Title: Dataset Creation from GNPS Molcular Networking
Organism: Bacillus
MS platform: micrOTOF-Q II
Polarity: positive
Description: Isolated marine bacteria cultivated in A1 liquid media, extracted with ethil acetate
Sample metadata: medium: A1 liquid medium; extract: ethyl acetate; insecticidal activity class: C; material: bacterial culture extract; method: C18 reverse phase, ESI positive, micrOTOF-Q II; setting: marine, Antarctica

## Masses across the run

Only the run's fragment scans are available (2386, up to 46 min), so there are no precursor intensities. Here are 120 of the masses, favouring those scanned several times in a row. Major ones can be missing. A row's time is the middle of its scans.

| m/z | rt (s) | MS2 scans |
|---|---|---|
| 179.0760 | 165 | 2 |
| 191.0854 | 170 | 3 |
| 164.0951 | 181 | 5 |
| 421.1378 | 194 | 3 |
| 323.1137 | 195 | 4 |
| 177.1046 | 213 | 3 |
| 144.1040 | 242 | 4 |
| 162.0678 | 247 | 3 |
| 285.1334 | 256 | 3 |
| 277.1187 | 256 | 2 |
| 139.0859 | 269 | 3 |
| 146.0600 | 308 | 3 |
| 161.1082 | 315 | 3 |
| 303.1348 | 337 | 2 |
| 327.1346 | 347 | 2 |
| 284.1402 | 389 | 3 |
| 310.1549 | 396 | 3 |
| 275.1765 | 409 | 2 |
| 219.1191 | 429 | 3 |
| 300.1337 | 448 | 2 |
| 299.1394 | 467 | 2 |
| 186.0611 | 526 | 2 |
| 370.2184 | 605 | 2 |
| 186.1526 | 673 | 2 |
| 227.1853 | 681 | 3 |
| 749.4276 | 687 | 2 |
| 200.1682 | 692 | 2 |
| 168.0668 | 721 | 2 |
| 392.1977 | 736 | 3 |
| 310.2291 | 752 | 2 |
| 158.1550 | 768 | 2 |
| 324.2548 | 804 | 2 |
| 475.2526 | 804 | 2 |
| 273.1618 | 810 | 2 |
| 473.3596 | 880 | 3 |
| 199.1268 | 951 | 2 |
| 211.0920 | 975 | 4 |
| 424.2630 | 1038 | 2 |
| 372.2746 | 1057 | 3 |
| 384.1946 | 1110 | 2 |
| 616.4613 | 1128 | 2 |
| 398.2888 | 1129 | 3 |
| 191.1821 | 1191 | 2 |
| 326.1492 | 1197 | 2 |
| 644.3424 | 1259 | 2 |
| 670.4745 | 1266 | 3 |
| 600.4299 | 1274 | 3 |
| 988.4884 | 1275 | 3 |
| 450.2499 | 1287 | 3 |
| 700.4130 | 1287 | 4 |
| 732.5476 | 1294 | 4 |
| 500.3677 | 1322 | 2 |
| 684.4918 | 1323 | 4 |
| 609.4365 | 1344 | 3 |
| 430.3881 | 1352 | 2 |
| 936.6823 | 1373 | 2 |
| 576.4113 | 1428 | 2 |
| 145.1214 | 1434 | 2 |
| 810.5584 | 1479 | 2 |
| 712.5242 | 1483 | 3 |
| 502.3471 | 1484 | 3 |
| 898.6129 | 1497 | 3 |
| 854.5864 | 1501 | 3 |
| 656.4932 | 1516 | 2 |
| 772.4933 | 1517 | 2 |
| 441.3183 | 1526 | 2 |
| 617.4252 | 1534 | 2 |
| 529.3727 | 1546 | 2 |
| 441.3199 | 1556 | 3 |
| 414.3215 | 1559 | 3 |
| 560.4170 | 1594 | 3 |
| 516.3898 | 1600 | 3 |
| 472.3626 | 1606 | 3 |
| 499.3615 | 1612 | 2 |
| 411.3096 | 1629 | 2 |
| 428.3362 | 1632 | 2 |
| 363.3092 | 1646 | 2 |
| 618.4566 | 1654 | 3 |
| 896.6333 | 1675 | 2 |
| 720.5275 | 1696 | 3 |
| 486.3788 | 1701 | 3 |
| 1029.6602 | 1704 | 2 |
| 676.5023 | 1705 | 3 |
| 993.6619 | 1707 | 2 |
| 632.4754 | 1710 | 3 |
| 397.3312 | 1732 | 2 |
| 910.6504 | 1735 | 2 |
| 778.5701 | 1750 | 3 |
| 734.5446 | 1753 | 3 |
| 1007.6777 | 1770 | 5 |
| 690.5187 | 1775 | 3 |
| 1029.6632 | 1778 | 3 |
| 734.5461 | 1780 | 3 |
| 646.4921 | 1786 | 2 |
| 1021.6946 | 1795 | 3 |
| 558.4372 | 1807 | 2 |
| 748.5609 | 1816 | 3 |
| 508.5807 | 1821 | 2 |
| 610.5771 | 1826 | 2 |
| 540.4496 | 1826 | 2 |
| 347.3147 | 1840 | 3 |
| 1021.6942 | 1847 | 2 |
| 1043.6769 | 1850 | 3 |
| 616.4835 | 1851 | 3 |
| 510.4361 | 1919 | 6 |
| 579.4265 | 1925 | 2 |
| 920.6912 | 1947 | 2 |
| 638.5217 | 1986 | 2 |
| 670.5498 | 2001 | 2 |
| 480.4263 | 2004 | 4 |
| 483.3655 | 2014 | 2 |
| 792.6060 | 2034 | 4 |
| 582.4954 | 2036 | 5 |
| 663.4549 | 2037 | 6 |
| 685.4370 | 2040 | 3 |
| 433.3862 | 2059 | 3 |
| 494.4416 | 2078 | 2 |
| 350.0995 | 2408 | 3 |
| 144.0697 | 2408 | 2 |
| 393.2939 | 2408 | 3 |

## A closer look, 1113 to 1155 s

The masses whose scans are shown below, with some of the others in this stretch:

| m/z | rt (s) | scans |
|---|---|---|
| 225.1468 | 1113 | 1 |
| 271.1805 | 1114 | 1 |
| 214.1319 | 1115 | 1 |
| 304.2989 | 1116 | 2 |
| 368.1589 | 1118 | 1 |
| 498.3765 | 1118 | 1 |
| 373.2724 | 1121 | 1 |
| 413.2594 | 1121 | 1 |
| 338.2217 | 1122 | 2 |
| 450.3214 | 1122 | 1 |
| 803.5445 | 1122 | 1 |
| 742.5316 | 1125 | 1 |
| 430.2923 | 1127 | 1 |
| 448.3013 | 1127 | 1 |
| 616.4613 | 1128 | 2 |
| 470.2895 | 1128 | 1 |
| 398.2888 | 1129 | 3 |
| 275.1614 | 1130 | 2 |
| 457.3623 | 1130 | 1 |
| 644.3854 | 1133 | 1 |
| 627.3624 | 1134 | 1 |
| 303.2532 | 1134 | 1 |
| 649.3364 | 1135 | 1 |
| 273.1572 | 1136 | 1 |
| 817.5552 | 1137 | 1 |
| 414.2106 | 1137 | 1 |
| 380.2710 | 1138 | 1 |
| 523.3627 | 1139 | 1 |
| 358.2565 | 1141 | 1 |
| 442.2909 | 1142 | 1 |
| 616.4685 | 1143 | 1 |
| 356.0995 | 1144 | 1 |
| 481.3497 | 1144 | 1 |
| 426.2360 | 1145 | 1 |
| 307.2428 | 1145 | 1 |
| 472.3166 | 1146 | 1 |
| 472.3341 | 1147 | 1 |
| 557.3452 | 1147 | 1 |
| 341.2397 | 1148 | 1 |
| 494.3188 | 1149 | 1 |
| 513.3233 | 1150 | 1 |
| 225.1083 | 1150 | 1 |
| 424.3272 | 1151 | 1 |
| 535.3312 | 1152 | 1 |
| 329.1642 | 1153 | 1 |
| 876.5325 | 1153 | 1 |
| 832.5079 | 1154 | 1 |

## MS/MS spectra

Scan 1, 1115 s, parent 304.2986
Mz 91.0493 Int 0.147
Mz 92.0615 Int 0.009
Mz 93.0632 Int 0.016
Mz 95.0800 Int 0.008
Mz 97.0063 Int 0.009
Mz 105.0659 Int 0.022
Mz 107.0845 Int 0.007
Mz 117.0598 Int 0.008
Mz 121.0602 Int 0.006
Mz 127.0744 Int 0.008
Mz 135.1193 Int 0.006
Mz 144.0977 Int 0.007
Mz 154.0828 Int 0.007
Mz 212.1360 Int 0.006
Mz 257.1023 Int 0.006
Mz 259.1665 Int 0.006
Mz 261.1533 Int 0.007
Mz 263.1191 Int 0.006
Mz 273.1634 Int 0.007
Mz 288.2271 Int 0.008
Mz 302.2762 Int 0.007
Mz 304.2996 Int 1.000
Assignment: Composition C21H38N+; not identified further. This scan alone may not settle the call.

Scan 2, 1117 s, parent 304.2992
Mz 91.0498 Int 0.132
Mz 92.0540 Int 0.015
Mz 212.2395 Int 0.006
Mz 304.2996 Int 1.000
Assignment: Composition C21H38N+; not identified further.

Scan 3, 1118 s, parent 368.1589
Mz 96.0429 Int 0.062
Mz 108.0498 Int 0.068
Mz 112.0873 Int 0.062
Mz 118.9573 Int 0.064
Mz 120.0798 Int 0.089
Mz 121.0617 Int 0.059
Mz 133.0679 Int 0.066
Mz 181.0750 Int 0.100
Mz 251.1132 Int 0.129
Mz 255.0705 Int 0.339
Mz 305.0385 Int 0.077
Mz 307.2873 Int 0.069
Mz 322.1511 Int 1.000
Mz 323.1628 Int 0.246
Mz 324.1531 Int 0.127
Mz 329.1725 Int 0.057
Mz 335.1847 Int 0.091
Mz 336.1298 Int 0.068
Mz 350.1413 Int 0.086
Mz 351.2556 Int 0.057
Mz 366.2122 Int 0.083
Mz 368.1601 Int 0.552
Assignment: Ion formula probably C20H22N3O4+.
Annotated peaks: 96.0429: C5H6NO+; 112.0873: C5H10N3+; 120.0798: C8H10N+; 121.0617: C3H9N2O3+; 181.0750: C12H9N2+; 322.1511: C19H20N3O2+ loss of CH2O2; 336.1298: C19H18N3O3+ loss of CH4O; 368.1601: C20H22N3O4+ precursor
Ranked candidates for C20H21N3O4 [M+H]+: Neocitrullamon, NC(CCCN1C(=O)NC(c2ccccc2)(c2ccccc2)C1=O)C(=O)O, p=0.49; none of these, p=0.51

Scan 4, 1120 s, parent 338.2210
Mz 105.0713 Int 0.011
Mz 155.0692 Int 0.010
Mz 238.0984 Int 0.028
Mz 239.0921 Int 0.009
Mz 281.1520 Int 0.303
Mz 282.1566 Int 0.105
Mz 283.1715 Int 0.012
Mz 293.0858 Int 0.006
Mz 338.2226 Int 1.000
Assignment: Candidate ion formulas, none certain: C21H28N3O+ 0.62. Top candidate: [M+H]+ of C21H27N3O. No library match.

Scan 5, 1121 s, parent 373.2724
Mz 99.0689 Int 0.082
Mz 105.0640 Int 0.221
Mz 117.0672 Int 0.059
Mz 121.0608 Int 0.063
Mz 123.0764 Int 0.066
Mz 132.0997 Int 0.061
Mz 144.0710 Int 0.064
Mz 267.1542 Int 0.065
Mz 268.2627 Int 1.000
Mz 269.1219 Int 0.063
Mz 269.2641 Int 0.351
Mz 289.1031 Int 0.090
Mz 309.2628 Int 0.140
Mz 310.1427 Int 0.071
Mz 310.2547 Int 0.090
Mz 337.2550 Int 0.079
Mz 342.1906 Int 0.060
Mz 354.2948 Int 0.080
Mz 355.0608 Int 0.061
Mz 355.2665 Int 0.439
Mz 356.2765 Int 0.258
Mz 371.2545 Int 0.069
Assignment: Ion formula probably C24H37O3+. This scan alone may not settle the call. Some main peaks are unassigned, so the spectrum may be mixed.

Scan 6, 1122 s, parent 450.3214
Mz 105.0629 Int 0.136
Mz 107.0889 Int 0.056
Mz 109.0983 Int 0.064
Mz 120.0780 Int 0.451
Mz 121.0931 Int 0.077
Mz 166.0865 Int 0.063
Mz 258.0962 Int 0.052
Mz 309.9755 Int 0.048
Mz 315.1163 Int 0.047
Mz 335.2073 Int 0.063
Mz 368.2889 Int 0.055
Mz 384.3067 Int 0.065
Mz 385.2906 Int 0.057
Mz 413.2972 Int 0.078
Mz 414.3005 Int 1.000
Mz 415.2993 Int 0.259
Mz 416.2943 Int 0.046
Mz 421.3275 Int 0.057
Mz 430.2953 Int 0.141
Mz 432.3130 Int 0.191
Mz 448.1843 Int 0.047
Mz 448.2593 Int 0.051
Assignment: Composition C26H44NO5+; not identified further.
Annotated peaks: 166.0865: C9H12NO2+; 384.3067: C22H42NO4+ loss of C4H2O; 385.2906: C22H41O5+ loss of C4H3N; 414.3005: C26H40NO3+ loss of 2 H2O; 432.3130: C26H42NO4+ loss of H2O
Ranked candidates for C26H43NO5 [M+H]+: glycodeoxycholic acid, CC(CCC(=O)NCC(=O)O)C1CCC2C3CCC4CC(O)CCC4(C)C3CC(O)C12C, p=0.25; none of these, p=0.75

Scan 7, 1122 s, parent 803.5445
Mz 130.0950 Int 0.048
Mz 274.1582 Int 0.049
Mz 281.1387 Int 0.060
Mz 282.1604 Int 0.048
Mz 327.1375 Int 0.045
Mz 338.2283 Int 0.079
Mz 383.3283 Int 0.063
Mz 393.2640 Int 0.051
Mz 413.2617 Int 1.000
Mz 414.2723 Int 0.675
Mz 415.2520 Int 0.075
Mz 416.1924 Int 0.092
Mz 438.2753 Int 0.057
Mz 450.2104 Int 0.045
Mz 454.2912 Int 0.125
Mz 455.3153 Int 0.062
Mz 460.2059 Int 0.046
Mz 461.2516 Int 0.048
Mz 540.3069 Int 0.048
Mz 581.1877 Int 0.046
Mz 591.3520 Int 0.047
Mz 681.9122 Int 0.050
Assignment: Ion formula probably C48H76NaO8+.
Annotated peaks: 281.1387: C15H21O5+; 413.2617: C24H38NaO4+
Ranked candidates for C24H38O4 [2M+Na]+: CC(CCC(=O)O)C1CCC2C3CC(=O)C4CC(O)CCC4(C)C3CCC12C, p=0.04; 3a,7k-chenodeoxy-cholic-acid, CC(CCC(=O)O)C1CCC2C3C(=O)CC4CC(O)CCC4(C)C3CCC12C, p=0.04; Dioctyl Phthalate, CCCCCCCCOC(=O)c1ccccc1C(=O)OCCCCCCCC, p=0.03; none of these, p=0.89

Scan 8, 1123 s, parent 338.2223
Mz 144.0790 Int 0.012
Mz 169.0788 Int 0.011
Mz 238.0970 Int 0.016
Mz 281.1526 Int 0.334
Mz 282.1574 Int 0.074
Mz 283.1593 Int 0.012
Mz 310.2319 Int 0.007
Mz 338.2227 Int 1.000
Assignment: Candidate ion formulas, none certain: C21H28N3O+ 0.81. Top candidate: [M+H]+ of C21H27N3O. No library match.

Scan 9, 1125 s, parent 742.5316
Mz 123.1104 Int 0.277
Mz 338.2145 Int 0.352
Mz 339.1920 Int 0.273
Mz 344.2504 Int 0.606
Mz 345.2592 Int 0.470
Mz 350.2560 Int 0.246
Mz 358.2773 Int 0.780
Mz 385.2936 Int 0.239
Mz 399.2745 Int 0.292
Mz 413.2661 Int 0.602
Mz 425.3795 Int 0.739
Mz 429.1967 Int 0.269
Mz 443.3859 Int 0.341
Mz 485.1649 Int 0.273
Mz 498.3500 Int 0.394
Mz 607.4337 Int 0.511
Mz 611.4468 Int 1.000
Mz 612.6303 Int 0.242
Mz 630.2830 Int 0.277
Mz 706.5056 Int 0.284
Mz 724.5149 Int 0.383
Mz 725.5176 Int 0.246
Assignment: Precursor loses H2O to 724.5149, 2 H2O to 706.5056. No confident formula. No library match.

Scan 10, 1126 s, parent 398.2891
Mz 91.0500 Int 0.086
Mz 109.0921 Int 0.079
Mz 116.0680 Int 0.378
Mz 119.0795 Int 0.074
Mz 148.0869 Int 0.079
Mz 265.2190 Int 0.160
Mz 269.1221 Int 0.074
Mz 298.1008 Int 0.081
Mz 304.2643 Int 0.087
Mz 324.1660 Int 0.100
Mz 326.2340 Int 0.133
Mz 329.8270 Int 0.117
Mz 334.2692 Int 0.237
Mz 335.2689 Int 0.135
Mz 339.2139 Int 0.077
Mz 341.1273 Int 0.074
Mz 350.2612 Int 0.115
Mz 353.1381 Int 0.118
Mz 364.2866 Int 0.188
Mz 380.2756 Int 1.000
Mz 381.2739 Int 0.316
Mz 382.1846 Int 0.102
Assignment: Precursor loses H2O to 380.2756, CH2O2 + H2O to 334.2692. Fragments with one fitting formula: 119.0795 C4H11N2O2+. No confident formula. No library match.

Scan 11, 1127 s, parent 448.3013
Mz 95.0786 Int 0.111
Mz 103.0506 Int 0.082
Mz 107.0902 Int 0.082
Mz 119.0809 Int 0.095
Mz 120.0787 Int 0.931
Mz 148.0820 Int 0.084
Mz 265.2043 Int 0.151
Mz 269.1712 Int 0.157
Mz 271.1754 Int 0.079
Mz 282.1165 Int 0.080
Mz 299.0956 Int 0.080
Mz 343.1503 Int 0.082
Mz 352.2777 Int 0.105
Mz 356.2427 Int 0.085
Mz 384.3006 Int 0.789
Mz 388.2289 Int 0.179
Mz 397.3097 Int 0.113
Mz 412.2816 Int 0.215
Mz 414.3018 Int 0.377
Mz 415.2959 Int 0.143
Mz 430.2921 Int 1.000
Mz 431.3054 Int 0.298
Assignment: Precursor loses H2O to 430.2921. Candidate ion formulas, none certain: C21H42N3O7+ 0.13. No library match.

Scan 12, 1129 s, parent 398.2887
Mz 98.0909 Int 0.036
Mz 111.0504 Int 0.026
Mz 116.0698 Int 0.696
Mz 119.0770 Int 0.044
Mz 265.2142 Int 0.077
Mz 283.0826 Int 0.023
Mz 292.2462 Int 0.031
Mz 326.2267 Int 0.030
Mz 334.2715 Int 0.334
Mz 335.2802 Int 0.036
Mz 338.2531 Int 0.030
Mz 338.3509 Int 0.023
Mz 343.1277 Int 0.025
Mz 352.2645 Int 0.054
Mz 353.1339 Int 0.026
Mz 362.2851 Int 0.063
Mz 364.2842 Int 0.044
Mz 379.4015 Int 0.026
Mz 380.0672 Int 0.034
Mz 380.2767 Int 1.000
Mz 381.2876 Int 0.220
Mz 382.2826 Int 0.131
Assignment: Precursor loses H2O to 380.2767, CH2O2 + H2O to 334.2715. Candidate ion formulas, none certain: C22H40NO5+ 0.87; C20H41NNaO5+ 0.13. Top candidate: [M+H]+ of C22H39NO5. Under C22H40NO5+: fragments: 380.2767 C22H38NO4+, 334.2715 C21H36NO2+, 265.2142 C17H29O2+, 116.0698 C5H10NO2+. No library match. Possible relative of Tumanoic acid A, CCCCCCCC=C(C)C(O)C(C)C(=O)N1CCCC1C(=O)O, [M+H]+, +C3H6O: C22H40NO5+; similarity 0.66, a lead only.

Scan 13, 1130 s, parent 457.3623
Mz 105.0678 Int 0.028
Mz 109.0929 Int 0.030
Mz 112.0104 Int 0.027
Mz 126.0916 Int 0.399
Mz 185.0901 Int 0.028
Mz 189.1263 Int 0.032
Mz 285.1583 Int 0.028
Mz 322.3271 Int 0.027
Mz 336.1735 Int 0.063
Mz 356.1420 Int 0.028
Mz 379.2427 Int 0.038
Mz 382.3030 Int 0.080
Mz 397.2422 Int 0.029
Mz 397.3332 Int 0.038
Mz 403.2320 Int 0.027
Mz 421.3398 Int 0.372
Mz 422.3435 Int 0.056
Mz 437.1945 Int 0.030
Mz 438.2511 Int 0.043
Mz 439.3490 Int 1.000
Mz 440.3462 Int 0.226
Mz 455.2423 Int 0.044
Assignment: Precursor loses H2O to 439.3490, 2 H2O to 421.3398. Candidate ion formulas, none certain: C25H49N2O5+ 0.74. Top candidate: [M+H]+ of C25H48N2O5. Under C25H49N2O5+: assigned ions: 439.3490 C25H47N2O4+, 421.3398 C25H45N2O3+, 126.0916 C7H12NO+. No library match.

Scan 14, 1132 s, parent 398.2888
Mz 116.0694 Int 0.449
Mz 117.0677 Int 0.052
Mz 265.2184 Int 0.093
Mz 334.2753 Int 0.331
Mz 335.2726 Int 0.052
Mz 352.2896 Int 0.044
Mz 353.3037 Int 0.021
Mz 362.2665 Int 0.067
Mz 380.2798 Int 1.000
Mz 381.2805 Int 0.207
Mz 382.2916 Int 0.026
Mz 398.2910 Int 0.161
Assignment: Fragments with one fitting formula: 116.0694 C5H10NO2+. No confident formula. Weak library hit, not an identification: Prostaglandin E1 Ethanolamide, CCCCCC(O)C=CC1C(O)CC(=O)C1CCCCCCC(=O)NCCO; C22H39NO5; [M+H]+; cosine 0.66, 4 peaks.

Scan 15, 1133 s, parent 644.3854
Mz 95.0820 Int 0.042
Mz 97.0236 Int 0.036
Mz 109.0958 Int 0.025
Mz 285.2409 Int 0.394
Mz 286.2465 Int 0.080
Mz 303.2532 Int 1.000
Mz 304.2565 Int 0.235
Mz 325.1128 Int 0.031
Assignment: Ion formula probably C29H58NO14+.
Annotated peaks: 285.2409: C17H33O3+; 303.2532: C17H35O4+

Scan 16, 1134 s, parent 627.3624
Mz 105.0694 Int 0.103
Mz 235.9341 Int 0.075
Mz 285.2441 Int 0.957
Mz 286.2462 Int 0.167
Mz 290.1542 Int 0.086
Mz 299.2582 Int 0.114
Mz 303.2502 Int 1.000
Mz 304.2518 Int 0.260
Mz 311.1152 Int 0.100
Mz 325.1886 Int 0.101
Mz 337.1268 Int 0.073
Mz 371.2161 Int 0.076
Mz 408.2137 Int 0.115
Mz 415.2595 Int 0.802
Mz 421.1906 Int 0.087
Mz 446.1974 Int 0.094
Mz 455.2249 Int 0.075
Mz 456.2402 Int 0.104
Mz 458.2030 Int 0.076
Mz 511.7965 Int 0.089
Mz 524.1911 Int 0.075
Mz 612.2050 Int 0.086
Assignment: Ion formula probably C29H55O14+. This ion alone may not settle the call.
Annotated peaks: 105.0694: C8H9+; 285.2441: C17H33O3+; 299.2582: C18H35O3+; 303.2502: C17H35O4+; 337.1268: C17H21O7+; 421.1906: C15H33O13+

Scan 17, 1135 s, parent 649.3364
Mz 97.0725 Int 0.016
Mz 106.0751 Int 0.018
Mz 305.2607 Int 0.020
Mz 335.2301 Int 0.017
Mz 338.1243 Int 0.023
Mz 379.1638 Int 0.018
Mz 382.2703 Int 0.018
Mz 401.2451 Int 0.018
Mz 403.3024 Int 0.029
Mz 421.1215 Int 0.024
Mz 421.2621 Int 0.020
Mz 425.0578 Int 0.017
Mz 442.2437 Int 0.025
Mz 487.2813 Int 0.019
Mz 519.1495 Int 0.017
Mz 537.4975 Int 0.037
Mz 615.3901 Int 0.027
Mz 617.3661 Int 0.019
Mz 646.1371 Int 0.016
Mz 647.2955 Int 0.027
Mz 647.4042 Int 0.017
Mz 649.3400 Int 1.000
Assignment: Composition C29H54NaO14+; not identified further. This ion alone may not settle the call.

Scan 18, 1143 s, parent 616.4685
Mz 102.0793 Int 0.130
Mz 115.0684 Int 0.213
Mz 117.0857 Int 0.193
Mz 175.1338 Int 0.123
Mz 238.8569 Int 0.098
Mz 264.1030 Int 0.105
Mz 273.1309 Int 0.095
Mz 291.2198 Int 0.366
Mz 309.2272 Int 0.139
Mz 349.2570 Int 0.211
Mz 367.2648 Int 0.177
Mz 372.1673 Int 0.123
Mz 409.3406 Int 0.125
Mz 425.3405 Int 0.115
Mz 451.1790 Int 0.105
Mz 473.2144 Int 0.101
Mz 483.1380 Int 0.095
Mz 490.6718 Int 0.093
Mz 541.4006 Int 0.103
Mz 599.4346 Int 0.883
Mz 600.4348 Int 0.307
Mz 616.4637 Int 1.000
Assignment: Precursor loses NH3 to 599.4346. Candidate ion formulas, none certain: C34H67NO6P+ 0.34. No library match.

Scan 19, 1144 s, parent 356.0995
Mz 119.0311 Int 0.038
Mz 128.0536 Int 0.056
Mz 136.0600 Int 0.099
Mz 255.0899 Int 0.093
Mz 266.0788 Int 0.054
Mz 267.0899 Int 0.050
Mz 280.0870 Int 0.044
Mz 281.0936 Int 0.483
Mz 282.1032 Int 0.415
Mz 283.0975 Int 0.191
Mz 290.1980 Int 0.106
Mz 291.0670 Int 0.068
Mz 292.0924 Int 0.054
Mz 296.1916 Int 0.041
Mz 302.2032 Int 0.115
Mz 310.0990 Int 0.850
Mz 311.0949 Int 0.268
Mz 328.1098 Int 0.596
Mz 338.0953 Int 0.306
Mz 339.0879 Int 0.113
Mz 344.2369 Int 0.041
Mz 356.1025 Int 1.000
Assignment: Likely formula C21H13N3O3 ([M+H]+, ion C21H14N3O3+).
Annotated peaks: 255.0899: C18H11N2+; 267.0899: C19H11N2+ loss of C2H3NO3; 280.0870: C19H10N3+ loss of C2H4O3; 282.1032: C19H12N3+ loss of C2H2O3; 310.0990: C20H12N3O+ loss of CH2O2; 328.1098: C20H14N3O2+ loss of CO; 356.1025: C21H14N3O3+ precursor
Ranked candidates for C21H13N3O3 [M+H]+: O=C(O)c1cc2c([nH]c3ccccc32)c(=O)c(-c2c[nH]c3ccccc23)n1, p=0.33; Pityriacitrin B, O=C(O)c1cc2c([nH]c3ccccc32)c(C(=O)c2c[nH]c3ccccc23)n1, p=0.04; none of these, p=0.63

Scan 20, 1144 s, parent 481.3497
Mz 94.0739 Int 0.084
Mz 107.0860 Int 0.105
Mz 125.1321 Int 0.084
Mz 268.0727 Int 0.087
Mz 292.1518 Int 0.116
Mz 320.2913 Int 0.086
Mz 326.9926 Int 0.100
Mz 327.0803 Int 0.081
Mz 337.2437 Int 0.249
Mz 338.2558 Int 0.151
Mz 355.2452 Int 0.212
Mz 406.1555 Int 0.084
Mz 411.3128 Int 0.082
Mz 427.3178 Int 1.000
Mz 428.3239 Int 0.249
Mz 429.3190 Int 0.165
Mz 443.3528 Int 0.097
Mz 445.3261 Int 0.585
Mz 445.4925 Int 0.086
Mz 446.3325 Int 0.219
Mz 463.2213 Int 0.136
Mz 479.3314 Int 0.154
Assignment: Precursor loses 2 H2O to 445.3261, 3 H2O to 427.3178. Fragments with one fitting formula: 125.1321 C9H17+, 107.0860 C8H11+. No confident formula. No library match.

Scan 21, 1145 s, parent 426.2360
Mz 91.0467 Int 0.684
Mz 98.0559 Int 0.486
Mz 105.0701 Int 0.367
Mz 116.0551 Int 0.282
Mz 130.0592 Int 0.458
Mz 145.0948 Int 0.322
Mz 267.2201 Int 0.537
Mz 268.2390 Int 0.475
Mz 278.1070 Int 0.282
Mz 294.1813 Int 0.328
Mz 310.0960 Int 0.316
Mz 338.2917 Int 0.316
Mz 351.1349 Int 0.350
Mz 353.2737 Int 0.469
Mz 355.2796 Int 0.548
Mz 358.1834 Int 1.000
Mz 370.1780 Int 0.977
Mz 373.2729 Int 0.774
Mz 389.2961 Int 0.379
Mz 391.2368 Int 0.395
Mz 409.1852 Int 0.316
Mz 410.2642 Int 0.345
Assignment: Fragments with one fitting formula: 145.0948 C6H13N2O2+. No confident formula. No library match.

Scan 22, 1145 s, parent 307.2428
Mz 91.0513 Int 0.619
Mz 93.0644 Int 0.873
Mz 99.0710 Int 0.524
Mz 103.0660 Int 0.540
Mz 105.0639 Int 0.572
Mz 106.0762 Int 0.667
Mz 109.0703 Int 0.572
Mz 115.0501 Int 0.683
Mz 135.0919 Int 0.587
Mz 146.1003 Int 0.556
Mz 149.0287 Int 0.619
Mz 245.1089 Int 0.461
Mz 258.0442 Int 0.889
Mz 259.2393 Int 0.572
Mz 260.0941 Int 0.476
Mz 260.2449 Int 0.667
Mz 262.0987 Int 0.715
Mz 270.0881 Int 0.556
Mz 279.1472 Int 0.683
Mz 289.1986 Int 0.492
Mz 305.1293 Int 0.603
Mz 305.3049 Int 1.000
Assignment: Precursor loses CH4S to 259.2393. Fragments with one fitting formula: 105.0639 C3H9N2O2+. No confident formula. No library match.

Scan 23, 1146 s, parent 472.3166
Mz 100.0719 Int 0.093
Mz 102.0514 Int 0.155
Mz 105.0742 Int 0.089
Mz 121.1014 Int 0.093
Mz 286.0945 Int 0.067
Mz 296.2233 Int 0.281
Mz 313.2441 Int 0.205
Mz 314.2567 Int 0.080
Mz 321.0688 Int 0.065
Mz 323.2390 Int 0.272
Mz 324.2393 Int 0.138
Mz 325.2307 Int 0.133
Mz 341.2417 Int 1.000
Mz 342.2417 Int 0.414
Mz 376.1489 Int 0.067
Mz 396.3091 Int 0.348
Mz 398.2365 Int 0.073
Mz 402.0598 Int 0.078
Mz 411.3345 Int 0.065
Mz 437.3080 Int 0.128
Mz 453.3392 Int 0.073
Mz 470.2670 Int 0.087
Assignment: Fragments with one fitting formula: 121.1014 C9H13+. No confident formula. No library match.

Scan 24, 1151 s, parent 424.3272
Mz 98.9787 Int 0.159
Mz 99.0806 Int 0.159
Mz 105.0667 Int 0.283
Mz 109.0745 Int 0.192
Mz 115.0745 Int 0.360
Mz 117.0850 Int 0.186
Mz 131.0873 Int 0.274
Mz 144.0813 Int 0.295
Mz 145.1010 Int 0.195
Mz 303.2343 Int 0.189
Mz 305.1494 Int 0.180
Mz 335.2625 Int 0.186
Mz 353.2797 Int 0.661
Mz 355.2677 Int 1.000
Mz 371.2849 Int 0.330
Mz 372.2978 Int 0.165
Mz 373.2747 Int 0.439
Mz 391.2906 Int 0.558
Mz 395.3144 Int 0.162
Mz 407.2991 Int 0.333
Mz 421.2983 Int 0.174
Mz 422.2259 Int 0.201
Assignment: Precursor loses NH3 to 407.2991. Fragments with one fitting formula: 145.1010 C11H13+. No confident formula. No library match.

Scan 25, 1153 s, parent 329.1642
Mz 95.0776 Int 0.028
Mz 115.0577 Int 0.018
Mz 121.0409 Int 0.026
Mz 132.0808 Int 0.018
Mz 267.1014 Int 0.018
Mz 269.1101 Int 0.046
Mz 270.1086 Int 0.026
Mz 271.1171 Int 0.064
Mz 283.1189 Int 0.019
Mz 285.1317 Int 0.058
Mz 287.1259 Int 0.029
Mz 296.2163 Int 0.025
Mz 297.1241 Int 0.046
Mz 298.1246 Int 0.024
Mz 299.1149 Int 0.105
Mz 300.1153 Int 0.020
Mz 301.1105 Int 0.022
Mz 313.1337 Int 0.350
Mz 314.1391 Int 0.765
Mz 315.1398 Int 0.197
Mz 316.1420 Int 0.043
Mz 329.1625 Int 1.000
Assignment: Ion formula probably C22H21N2O+.
Annotated peaks: 299.1149: C20H15N2O+ loss of C2H6; 313.1337: C21H17N2O+ loss of CH4; 329.1625: C22H21N2O+ precursor

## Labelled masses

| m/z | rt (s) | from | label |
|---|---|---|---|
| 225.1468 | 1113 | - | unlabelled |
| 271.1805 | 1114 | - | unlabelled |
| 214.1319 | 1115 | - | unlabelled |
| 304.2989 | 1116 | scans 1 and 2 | probably C21H38N+ |
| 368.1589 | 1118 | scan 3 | tentatively C20H22N3O4+ |
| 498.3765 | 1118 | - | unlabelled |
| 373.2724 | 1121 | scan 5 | tentatively C24H37O3+ (the spectrum may be mixed) |
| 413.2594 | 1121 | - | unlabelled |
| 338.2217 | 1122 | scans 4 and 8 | unlabelled |
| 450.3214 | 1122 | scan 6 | C26H44NO5+ |
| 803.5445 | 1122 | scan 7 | tentatively C48H76NaO8+ |
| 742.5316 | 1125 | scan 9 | unlabelled |
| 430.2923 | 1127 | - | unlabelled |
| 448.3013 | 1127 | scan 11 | unlabelled |
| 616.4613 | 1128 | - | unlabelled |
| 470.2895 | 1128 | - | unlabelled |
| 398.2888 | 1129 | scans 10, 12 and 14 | unlabelled |
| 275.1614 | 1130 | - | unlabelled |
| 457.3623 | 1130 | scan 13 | unlabelled |
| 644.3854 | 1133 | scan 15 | tentatively C29H58NO14+ |
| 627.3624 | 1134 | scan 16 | tentatively C29H55O14+ |
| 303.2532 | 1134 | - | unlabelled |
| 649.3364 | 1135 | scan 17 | probably C29H54NaO14+ |
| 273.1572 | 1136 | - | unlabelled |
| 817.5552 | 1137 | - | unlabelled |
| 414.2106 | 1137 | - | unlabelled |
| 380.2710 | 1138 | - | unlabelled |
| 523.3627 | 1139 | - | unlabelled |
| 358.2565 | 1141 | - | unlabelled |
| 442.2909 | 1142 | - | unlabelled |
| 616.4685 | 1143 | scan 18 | unlabelled |
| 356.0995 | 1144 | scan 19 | probably C21H13N3O3 [M+H]+ |
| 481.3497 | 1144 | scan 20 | unlabelled |
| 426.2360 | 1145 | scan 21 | unlabelled |
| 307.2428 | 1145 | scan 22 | unlabelled |
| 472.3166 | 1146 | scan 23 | unlabelled |
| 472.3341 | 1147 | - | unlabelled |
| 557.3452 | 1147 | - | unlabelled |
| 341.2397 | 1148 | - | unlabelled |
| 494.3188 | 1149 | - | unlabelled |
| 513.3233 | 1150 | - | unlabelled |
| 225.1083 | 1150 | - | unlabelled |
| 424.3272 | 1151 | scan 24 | unlabelled |
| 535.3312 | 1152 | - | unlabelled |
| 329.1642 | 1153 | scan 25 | tentatively C22H21N2O+ |
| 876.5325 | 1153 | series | likely an ethoxylated polymer, one of a series 44.026 Da apart in neutral mass |
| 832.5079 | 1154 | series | likely an ethoxylated polymer, one of a series 44.026 Da apart in neutral mass |